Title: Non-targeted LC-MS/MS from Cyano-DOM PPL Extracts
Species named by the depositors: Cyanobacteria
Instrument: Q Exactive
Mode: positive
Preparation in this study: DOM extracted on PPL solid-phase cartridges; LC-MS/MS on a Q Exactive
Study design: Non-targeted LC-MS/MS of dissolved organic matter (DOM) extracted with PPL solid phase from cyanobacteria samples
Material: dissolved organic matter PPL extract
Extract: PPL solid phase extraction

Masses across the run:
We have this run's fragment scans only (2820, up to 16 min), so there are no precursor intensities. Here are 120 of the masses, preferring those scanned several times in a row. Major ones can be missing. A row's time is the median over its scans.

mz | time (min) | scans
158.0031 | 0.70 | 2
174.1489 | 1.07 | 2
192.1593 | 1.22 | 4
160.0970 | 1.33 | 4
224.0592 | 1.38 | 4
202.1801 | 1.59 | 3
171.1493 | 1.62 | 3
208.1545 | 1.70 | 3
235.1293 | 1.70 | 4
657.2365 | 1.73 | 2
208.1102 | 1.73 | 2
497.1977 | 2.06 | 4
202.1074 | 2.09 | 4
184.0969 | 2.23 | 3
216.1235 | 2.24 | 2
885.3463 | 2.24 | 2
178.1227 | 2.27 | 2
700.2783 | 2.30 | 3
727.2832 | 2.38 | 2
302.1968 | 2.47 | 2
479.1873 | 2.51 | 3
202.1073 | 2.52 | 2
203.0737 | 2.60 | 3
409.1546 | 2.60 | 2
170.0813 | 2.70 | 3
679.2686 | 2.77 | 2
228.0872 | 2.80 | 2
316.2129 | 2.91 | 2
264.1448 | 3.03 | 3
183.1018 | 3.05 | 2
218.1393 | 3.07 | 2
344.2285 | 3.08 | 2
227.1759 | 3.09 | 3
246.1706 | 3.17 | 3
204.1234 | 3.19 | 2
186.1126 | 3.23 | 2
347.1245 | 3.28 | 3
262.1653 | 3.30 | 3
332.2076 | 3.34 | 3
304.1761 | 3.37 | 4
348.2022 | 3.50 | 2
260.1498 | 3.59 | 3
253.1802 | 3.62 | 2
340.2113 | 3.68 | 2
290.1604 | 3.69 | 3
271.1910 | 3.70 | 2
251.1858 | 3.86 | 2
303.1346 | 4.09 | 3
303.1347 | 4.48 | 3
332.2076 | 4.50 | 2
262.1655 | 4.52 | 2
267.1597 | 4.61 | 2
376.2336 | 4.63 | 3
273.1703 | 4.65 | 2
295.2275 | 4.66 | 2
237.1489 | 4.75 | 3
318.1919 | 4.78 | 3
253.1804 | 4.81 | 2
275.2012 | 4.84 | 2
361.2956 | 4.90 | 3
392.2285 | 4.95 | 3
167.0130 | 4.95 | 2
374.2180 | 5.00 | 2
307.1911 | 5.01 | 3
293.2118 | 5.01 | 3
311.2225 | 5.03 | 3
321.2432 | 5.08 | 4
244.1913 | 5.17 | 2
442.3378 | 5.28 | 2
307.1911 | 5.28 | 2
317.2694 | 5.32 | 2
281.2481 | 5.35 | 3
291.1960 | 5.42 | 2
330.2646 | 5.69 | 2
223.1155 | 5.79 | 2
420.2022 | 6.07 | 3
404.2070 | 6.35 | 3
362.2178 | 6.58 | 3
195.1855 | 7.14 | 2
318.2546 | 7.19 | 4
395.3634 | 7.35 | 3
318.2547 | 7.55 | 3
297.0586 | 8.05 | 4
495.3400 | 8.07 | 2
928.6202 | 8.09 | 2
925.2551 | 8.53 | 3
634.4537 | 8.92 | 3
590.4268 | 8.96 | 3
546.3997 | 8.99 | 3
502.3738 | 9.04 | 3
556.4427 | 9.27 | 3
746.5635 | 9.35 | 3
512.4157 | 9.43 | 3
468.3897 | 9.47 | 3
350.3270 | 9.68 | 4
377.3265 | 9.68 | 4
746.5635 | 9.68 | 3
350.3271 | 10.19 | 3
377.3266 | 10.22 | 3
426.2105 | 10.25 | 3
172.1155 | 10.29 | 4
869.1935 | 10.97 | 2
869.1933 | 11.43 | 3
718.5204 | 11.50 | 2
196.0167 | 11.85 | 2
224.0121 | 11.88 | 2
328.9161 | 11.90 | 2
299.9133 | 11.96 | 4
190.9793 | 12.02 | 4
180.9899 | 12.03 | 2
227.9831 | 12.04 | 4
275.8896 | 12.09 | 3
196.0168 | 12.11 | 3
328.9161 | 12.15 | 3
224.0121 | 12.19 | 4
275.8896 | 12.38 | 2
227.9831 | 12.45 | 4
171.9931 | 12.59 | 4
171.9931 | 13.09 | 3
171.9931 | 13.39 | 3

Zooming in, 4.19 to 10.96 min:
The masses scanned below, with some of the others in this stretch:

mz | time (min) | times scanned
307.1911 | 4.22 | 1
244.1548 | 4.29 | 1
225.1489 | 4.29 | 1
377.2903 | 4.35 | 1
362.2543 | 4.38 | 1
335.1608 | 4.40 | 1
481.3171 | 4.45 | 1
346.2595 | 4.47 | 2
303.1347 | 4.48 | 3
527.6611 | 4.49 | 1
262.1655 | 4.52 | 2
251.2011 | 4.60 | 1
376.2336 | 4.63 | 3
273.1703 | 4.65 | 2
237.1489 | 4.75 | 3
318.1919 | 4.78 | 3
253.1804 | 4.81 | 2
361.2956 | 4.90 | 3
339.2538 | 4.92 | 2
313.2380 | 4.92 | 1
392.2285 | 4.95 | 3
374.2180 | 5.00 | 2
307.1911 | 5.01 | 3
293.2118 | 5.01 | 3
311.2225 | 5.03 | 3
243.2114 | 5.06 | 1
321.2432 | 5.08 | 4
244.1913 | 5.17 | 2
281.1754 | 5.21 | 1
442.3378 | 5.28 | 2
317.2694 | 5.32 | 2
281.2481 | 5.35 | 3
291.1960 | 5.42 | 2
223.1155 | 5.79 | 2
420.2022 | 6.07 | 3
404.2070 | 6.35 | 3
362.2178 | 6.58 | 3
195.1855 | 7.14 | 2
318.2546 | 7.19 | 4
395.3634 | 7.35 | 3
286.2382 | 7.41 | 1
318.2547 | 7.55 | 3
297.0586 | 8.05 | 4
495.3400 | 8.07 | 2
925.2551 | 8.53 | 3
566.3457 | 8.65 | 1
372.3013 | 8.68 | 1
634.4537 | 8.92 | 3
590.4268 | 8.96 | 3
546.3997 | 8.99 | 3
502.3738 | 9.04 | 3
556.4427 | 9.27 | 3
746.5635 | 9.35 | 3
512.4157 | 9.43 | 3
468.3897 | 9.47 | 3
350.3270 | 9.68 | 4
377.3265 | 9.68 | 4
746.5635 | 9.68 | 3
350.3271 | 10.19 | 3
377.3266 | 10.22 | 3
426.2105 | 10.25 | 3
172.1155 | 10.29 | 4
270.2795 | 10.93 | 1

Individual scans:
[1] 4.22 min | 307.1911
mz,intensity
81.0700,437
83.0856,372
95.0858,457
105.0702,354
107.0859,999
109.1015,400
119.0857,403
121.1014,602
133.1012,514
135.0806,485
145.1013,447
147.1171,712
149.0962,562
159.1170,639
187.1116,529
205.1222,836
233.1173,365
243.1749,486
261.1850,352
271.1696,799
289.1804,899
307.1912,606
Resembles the [M+H-2H2O]+ spectrum of FA 18:2;O3 (m/z 293.2111); the precursor differs by +O -H2. Ion formula C18H27O4+. The scaffold is a hypothesis.
Annotated peaks: 81.0700 C6H9+ | 83.0856 C6H11+ | 95.0858 C7H11+ | 105.0702 C8H9+ | 107.0859 C8H11+ | 109.1015 C8H13+ | 119.0857 C9H11+ | 121.1014 C9H13+ | 133.1012 C10H13+ | 135.0806 C9H11O+ | 145.1013 C11H13+ | 147.1171 C11H15+ | 149.0962 C10H13O+ | 159.1170 C12H15+ | 187.1116 C13H15O+ | 243.1749 C17H23O+ | 261.1850 C17H25O2+ | 271.1696 C18H23O2+ | 289.1804 C18H25O3+ | 307.1912 precursor

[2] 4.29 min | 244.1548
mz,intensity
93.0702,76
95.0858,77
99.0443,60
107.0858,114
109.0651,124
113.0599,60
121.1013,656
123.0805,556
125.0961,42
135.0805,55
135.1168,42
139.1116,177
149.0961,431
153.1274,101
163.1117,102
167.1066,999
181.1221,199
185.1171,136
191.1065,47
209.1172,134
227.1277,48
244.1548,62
The ion is C12H22NO4+.
Annotated peaks: 93.0702 C7H9+ | 95.0858 C7H11+ | 99.0443 C5H7O2+ | 107.0858 C8H11+ | 109.0651 C7H9O+ | 113.0599 C6H9O2+ | 121.1013 C9H13+ | 123.0805 C8H11O+ | 125.0961 C8H13O+ | 135.0805 C9H11O+ | 135.1168 C10H15+ | 139.1116 C9H15O+ | 149.0961 C10H13O+ | 153.1274 C10H17O+ | 163.1117 C11H15O+ | 167.1066 C10H15O2+ | 181.1221 C11H17O2+ | 185.1171 C10H17O3+ | 191.1065 C12H15O2+ | 209.1172 C12H17O3+ | 227.1277 C12H19O4+ | 244.1548 precursor

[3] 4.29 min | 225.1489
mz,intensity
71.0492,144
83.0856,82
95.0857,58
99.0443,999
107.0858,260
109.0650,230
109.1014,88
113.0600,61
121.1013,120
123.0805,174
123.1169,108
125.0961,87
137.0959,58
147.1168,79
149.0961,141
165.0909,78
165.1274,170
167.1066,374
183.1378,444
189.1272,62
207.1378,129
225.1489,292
The ion is C13H21O3+.
Annotated peaks: 71.0492 C4H7O+ | 83.0856 C6H11+ | 95.0857 C7H11+ | 99.0443 C5H7O2+ | 107.0858 C8H11+ | 109.0650 C7H9O+ | 109.1014 C8H13+ | 113.0600 C6H9O2+ | 121.1013 C9H13+ | 123.0805 C8H11O+ | 123.1169 C9H15+ | 125.0961 C8H13O+ | 137.0959 C9H13O+ | 147.1168 C11H15+ | 149.0961 C10H13O+ | 165.0909 C10H13O2+ | 165.1274 C11H17O+ | 167.1066 C10H15O2+ | 183.1378 C11H19O2+ | 189.1272 C13H17O+ | 207.1378 C13H19O2+ | 225.1489 precursor

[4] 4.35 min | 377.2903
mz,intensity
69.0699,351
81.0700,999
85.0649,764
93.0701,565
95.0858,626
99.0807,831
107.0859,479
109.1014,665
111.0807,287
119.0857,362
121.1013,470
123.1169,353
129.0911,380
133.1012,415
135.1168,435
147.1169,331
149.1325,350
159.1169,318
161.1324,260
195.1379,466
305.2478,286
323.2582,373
Best ion formula, uncertain: C20H41O6+.
Annotated peaks: 69.0699 C5H9+ | 81.0700 C6H9+ | 85.0649 C5H9O+ | 93.0701 C7H9+ | 95.0858 C7H11+ | 99.0807 C6H11O+ | 107.0859 C8H11+ | 109.1014 C8H13+ | 111.0807 C7H11O+ | 119.0857 C9H11+ | 121.1013 C9H13+ | 123.1169 C9H15+ | 129.0911 C7H13O2+ | 133.1012 C10H13+ | 135.1168 C10H15+ | 147.1169 C11H15+ | 149.1325 C11H17+ | 159.1169 C12H15+ | 161.1324 C12H17+ | 195.1379 C12H19O2+ | 305.2478 C20H33O2+ | 323.2582 C20H35O3+

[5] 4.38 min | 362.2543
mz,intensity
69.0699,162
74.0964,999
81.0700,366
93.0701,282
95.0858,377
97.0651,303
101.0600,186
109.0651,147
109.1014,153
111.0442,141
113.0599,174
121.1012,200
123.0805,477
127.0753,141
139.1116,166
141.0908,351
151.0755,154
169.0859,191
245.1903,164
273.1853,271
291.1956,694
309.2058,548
The ion is C18H36NO6+.
Annotated peaks: 69.0699 C5H9+ | 81.0700 C6H9+ | 93.0701 C7H9+ | 95.0858 C7H11+ | 97.0651 C6H9O+ | 101.0600 C5H9O2+ | 109.0651 C7H9O+ | 109.1014 C8H13+ | 111.0442 C6H7O2+ | 113.0599 C6H9O2+ | 121.1012 C9H13+ | 123.0805 C8H11O+ | 127.0753 C7H11O2+ | 139.1116 C9H15O+ | 141.0908 C8H13O2+ | 151.0755 C9H11O2+ | 169.0859 C9H13O3+ | 245.1903 C17H25O+ | 273.1853 C18H25O2+ | 291.1956 C18H27O3+ | 309.2058 C18H29O4+

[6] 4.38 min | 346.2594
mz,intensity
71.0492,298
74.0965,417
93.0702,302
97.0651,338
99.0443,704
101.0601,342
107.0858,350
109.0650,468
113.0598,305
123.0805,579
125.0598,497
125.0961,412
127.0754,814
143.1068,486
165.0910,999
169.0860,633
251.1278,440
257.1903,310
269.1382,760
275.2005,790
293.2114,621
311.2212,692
The ion is C18H36NO5+.
Annotated peaks: 71.0492 C4H7O+ | 93.0702 C7H9+ | 97.0651 C6H9O+ | 99.0443 C5H7O2+ | 101.0601 C5H9O2+ | 107.0858 C8H11+ | 109.0650 C7H9O+ | 113.0598 C6H9O2+ | 123.0805 C8H11O+ | 125.0598 C7H9O2+ | 125.0961 C8H13O+ | 127.0754 C7H11O2+ | 143.1068 C8H15O2+ | 165.0910 C10H13O2+ | 169.0860 C9H13O3+ | 257.1903 C18H25O+ | 275.2005 C18H27O2+ | 293.2114 C18H29O3+ | 311.2212 C18H31O4+

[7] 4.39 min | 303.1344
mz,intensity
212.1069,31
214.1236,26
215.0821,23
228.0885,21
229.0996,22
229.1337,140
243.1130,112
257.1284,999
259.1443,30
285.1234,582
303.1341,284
The ion is C16H19N2O4+.
Annotated peaks: 229.1337 C14H17N2O+ | 243.1130 C14H15N2O2+ | 257.1284 C15H17N2O2+ | 285.1234 C16H17N2O3+ | 303.1341 precursor

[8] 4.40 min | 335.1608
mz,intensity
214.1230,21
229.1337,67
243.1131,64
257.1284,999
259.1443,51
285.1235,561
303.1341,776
C17H23N2O5+; most likely C17H22N2O5 as [M+H]+. No structure assigned.
Annotated peaks: 229.1337 C14H17N2O+ | 243.1131 C14H15N2O2+ | 257.1284 C15H17N2O2+ | 259.1443 C15H19N2O2+ | 285.1235 C16H17N2O3+ | 303.1341 C16H19N2O4+

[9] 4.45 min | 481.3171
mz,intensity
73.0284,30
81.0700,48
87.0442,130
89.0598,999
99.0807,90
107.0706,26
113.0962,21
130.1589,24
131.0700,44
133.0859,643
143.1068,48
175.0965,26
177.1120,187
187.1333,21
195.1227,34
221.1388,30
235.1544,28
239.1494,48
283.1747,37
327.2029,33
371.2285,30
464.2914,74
Level 4: C27H45O7+.
Annotated peaks: 81.0700 C6H9+ | 87.0442 C4H7O2+ | 99.0807 C6H11O+ | 131.0700 C6H11O3+ | 143.1068 C8H15O2+ | 239.1494 C10H23O6+

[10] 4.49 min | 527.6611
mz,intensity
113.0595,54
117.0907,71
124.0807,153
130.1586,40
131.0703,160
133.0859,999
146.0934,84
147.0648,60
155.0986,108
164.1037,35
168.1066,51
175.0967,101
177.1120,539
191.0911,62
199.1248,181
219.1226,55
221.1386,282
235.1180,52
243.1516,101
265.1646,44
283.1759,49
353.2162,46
Low-mass fragments fit 133.0859 C6H13O3+, 131.0703 C6H11O3+. Often a marker: 133.0859 (polyethylene glycol unit); isomers are possible.

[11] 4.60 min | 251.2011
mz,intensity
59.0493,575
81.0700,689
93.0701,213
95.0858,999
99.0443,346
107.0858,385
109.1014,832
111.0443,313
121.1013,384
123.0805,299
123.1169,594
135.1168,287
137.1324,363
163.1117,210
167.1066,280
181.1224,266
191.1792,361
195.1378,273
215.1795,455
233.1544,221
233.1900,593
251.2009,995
The ion is C16H27O2+. Likely class: Fatty Acyls.
Annotated peaks: 59.0493 C3H7O+ | 81.0700 C6H9+ | 93.0701 C7H9+ | 95.0858 C7H11+ | 99.0443 C5H7O2+ | 107.0858 C8H11+ | 109.1014 C8H13+ | 111.0443 C6H7O2+ | 121.1013 C9H13+ | 123.0805 C8H11O+ | 123.1169 C9H15+ | 135.1168 C10H15+ | 137.1324 C10H17+ | 163.1117 C11H15O+ | 167.1066 C10H15O2+ | 181.1224 C11H17O2+ | 191.1792 C14H23+ | 195.1378 C12H19O2+ | 215.1795 C16H23+ | 233.1900 C16H25O+ | 251.2009 precursor

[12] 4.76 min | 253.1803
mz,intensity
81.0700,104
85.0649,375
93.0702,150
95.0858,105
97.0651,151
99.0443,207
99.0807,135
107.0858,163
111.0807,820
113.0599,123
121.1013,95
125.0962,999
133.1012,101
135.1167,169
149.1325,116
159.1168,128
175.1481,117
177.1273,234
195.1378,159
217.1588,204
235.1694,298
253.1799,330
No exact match. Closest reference: 5-hydroxyculmorin, CC1(C)C(O)CCC2(C)C3C(O)CC2(C)C(O)C31 ([M+H-H2O]+ 237.1849), shifted by +15.9949 (+O). That gives C15H25O3+. Treat the relationship as a lead only.
Annotated peaks: 81.0700 C6H9+ | 85.0649 C5H9O+ | 93.0702 C7H9+ | 95.0858 C7H11+ | 97.0651 C6H9O+ | 99.0807 C6H11O+ | 107.0858 C8H11+ | 111.0807 C7H11O+ | 113.0599 C6H9O2+ | 121.1013 C9H13+ | 125.0962 C8H13O+ | 133.1012 C10H13+ | 135.1167 C10H15+ | 149.1325 C11H17+ | 159.1168 C12H15+ | 175.1481 C13H19+ | 177.1273 C12H17O+ | 217.1588 C15H21O+ | 235.1694 C15H23O2+ | 253.1799 precursor

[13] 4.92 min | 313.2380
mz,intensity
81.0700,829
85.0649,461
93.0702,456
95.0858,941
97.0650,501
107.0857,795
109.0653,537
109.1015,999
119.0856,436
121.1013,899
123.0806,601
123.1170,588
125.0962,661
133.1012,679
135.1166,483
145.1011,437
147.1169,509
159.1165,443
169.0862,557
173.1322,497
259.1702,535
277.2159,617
The ion is C18H33O4+.
Annotated peaks: 81.0700 C6H9+ | 85.0649 C5H9O+ | 93.0702 C7H9+ | 95.0858 C7H11+ | 97.0650 C6H9O+ | 107.0857 C8H11+ | 109.0653 C7H9O+ | 109.1015 C8H13+ | 119.0856 C9H11+ | 121.1013 C9H13+ | 123.0806 C8H11O+ | 123.1170 C9H15+ | 125.0962 C8H13O+ | 133.1012 C10H13+ | 135.1166 C10H15+ | 145.1011 C11H13+ | 147.1169 C11H15+ | 159.1165 C12H15+ | 169.0862 C9H13O3+ | 277.2159 C18H29O2+

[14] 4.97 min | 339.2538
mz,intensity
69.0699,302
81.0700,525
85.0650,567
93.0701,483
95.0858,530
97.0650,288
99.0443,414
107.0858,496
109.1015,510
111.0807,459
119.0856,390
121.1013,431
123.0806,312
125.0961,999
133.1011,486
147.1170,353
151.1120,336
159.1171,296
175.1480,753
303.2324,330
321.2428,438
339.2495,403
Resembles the [M+H]+ spectrum of Grindelic acid (CC1=CCC2C(C)(C)CCCC2(C)C12CCC(C)(CC(=O)O)O2, m/z 321.2424); the precursor differs by +H2O. Ion formula C20H35O4+. Treat the relationship as a lead only.
Annotated peaks: 69.0699 C5H9+ | 81.0700 C6H9+ | 85.0650 C5H9O+ | 93.0701 C7H9+ | 95.0858 C7H11+ | 97.0650 C6H9O+ | 107.0858 C8H11+ | 109.1015 C8H13+ | 111.0807 C7H11O+ | 119.0856 C9H11+ | 121.1013 C9H13+ | 123.0806 C8H11O+ | 125.0961 C8H13O+ | 133.1011 C10H13+ | 147.1170 C11H15+ | 151.1120 C10H15O+ | 159.1171 C12H15+ | 175.1480 C13H19+ | 339.2495 precursor

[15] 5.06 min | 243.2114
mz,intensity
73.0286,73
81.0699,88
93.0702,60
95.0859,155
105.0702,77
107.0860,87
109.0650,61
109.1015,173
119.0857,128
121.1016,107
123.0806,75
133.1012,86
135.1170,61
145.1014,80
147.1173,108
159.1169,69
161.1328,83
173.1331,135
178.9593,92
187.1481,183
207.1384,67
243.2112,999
Best ion formula, uncertain: C18H27+.
Annotated peaks: 81.0699 C6H9+ | 93.0702 C7H9+ | 95.0859 C7H11+ | 105.0702 C8H9+ | 107.0860 C8H11+ | 109.1015 C8H13+ | 119.0857 C9H11+ | 121.1016 C9H13+ | 133.1012 C10H13+ | 135.1170 C10H15+ | 145.1014 C11H13+ | 147.1173 C11H15+ | 159.1169 C12H15+ | 161.1328 C12H17+ | 173.1331 C13H17+ | 187.1481 C14H19+ | 243.2112 precursor

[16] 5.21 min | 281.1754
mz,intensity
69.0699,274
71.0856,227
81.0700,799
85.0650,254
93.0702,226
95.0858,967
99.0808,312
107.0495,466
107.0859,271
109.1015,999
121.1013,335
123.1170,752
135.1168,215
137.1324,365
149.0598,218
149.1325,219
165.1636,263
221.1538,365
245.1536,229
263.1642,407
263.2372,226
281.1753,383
The ion is C16H25O4+.
Annotated peaks: 69.0699 C5H9+ | 71.0856 C5H11+ | 81.0700 C6H9+ | 85.0650 C5H9O+ | 93.0702 C7H9+ | 95.0858 C7H11+ | 99.0808 C6H11O+ | 107.0495 C7H7O+ | 107.0859 C8H11+ | 109.1015 C8H13+ | 121.1013 C9H13+ | 123.1170 C9H15+ | 135.1168 C10H15+ | 137.1324 C10H17+ | 149.0598 C9H9O2+ | 149.1325 C11H17+ | 165.1636 C12H21+ | 221.1538 C14H21O2+ | 245.1536 C16H21O2+ | 263.1642 C16H23O3+ | 281.1753 precursor

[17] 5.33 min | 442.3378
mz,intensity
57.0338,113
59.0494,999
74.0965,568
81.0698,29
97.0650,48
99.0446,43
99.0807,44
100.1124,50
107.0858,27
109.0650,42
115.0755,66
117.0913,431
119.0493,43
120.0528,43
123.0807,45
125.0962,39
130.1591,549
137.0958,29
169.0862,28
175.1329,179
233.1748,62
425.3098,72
The ion is C21H48NO8+. Likely class: Organooxygen compounds.
Annotated peaks: 57.0338 C3H5O+ | 59.0494 C3H7O+ | 97.0650 C6H9O+ | 99.0446 C5H7O2+ | 99.0807 C6H11O+ | 109.0650 C7H9O+ | 115.0755 C6H11O2+ | 117.0913 C6H13O2+ | 119.0493 C8H7O+ | 123.0807 C8H11O+ | 175.1329 C9H19O3+ | 233.1748 C12H25O4+ | 425.3098 C21H45O8+

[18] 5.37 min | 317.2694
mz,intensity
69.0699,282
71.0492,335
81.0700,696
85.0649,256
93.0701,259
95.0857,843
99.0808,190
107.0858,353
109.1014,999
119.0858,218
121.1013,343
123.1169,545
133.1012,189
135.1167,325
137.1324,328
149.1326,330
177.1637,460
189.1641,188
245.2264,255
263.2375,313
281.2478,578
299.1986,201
C18H37O4+; most likely C18H36O4 as [M+H]+. No structure assigned.
Annotated peaks: 69.0699 C5H9+ | 71.0492 C4H7O+ | 81.0700 C6H9+ | 85.0649 C5H9O+ | 93.0701 C7H9+ | 95.0857 C7H11+ | 99.0808 C6H11O+ | 107.0858 C8H11+ | 109.1014 C8H13+ | 119.0858 C9H11+ | 121.1013 C9H13+ | 123.1169 C9H15+ | 133.1012 C10H13+ | 135.1167 C10H15+ | 137.1324 C10H17+ | 149.1326 C11H17+ | 245.2264 C18H29+ | 263.2375 C18H31O+ | 281.2478 C18H33O2+

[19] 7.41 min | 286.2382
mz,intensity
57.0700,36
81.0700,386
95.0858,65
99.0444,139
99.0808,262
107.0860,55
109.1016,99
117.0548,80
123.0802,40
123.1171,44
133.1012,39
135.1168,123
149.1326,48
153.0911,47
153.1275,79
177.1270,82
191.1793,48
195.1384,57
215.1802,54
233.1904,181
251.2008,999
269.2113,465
The ion is C16H32NO3+.
Annotated peaks: 81.0700 C6H9+ | 95.0858 C7H11+ | 99.0444 C5H7O2+ | 99.0808 C6H11O+ | 107.0860 C8H11+ | 109.1016 C8H13+ | 117.0548 C5H9O3+ | 123.1171 C9H15+ | 135.1168 C10H15+ | 149.1326 C11H17+ | 153.0911 C9H13O2+ | 153.1275 C10H17O+ | 191.1793 C14H23+ | 215.1802 C16H23+ | 233.1904 C16H25O+ | 251.2008 C16H27O2+ | 269.2113 C16H29O3+

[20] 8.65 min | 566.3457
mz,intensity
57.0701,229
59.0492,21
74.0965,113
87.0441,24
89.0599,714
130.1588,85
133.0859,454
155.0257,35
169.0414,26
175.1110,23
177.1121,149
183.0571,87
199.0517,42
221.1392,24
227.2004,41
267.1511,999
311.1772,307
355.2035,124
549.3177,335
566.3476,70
Precursor ion composition C27H53NO9P+; no structure assigned.
Annotated peaks: 57.0701 C4H9+ | 74.0965 C4H12N+ | 89.0599 C4H9O2+ | 130.1588 C8H20N+ | 133.0859 C6H13O3+ | 177.1121 C8H17O4+ | 199.0517 C9H12O3P+ | 227.2004 C14H27O2+ | 311.1772 C17H28O3P+ | 549.3177 C27H50O9P+ | 566.3476 precursor

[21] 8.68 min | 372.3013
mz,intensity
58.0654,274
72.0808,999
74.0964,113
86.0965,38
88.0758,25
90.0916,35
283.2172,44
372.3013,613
Best formula C23H37N3O as [M+H]+; not identified further.
Annotated peaks: 58.0654 C3H8N+ | 72.0808 C4H10N+ | 74.0964 C4H12N+ | 283.2172 C19H27N2+ | 372.3013 precursor

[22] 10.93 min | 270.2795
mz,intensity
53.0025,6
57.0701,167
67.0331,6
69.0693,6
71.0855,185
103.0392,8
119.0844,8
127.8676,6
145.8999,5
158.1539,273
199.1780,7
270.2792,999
C17H36NO+; most likely C17H35NO as [M+H]+. No structure assigned.
Annotated peaks: 57.0701 C4H9+ | 71.0855 C5H11+ | 158.1539 C9H20NO+ | 270.2792 precursor
Candidates for C17H35NO [M+H]+, with the chance of each: 0.28 N,N-bis(2-ethylhexyl)formamide, CCCCC(CC)CN(C=O)CC(CC)CCCC | 0.06 N,N-dioctylformamide, CCCCCCCCN(C=O)CCCCCCCC | 0.04 N-octylnonanamide, CCCCCCCCNC(=O)CCCCCCCC | 0.62 not listed

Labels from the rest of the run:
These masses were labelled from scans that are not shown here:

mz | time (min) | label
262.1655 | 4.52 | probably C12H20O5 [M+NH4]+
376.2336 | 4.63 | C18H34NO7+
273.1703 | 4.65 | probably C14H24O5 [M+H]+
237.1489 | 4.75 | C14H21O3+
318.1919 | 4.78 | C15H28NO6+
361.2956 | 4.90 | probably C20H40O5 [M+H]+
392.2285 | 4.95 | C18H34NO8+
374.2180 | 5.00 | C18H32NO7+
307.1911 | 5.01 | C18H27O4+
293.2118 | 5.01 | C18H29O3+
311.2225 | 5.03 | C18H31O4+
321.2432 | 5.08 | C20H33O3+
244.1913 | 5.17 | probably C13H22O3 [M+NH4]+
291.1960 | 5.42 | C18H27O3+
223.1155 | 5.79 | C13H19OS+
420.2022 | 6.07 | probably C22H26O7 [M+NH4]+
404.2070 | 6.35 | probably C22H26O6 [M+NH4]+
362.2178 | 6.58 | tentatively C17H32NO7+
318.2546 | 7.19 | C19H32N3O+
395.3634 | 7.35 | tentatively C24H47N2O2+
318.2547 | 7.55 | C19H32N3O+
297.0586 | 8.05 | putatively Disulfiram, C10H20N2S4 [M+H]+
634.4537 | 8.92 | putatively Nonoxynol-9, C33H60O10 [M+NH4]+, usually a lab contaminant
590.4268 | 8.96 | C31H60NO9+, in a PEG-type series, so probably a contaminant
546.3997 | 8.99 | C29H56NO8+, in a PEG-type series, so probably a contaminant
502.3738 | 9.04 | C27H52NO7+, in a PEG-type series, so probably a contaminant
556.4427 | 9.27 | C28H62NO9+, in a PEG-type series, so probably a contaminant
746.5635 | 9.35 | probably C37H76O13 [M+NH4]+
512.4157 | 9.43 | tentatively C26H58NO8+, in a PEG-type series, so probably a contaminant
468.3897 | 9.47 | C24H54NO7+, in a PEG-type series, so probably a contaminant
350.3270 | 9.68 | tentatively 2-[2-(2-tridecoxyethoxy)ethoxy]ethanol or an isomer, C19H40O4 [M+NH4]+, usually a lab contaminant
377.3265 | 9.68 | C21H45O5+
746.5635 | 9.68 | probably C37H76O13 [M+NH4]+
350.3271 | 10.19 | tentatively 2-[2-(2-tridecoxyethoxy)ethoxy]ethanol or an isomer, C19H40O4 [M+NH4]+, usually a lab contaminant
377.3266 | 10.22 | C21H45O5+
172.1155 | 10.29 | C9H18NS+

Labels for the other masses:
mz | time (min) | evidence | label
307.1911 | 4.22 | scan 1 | C18H27O4+
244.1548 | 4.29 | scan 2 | C12H22NO4+
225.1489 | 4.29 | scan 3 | C13H21O3+
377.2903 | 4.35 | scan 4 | tentatively C20H41O6+
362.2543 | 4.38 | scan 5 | C18H36NO6+
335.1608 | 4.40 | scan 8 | probably C17H22N2O5 [M+H]+
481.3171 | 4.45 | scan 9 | C27H45O7+, in a PEG-type series, so probably a contaminant
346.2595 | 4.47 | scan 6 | C18H36NO5+
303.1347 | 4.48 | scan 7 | C16H19N2O4+
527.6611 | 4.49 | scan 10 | unknown
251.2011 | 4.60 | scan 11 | C16H27O2+
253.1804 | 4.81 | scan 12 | C15H25O3+
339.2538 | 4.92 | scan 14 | C20H35O4+
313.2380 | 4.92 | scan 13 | C18H33O4+
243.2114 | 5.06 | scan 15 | tentatively C18H27+
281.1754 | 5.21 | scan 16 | C16H25O4+
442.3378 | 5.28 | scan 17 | C21H48NO8+
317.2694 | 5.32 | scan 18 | probably C18H36O4 [M+H]+
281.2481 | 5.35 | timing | probably [M+H-2H2O]+ of the molecule that gives 317.2694 (C18H36O4)
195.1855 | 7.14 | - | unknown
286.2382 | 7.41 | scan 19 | C16H32NO3+
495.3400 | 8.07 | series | likely a PEG-type polymer or detergent, in a series with steps of C2H4O
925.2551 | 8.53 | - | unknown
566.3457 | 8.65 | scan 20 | C27H53NO9P+
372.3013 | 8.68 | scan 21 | probably C23H37N3O [M+H]+
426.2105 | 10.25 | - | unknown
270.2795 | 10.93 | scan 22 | probably C17H35NO [M+H]+

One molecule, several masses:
- At 5.32 min, 2 masses probably come from one molecule, C18H36O4: 317.2694 [M+H]+ and 281.2481 [M+H-2H2O]+.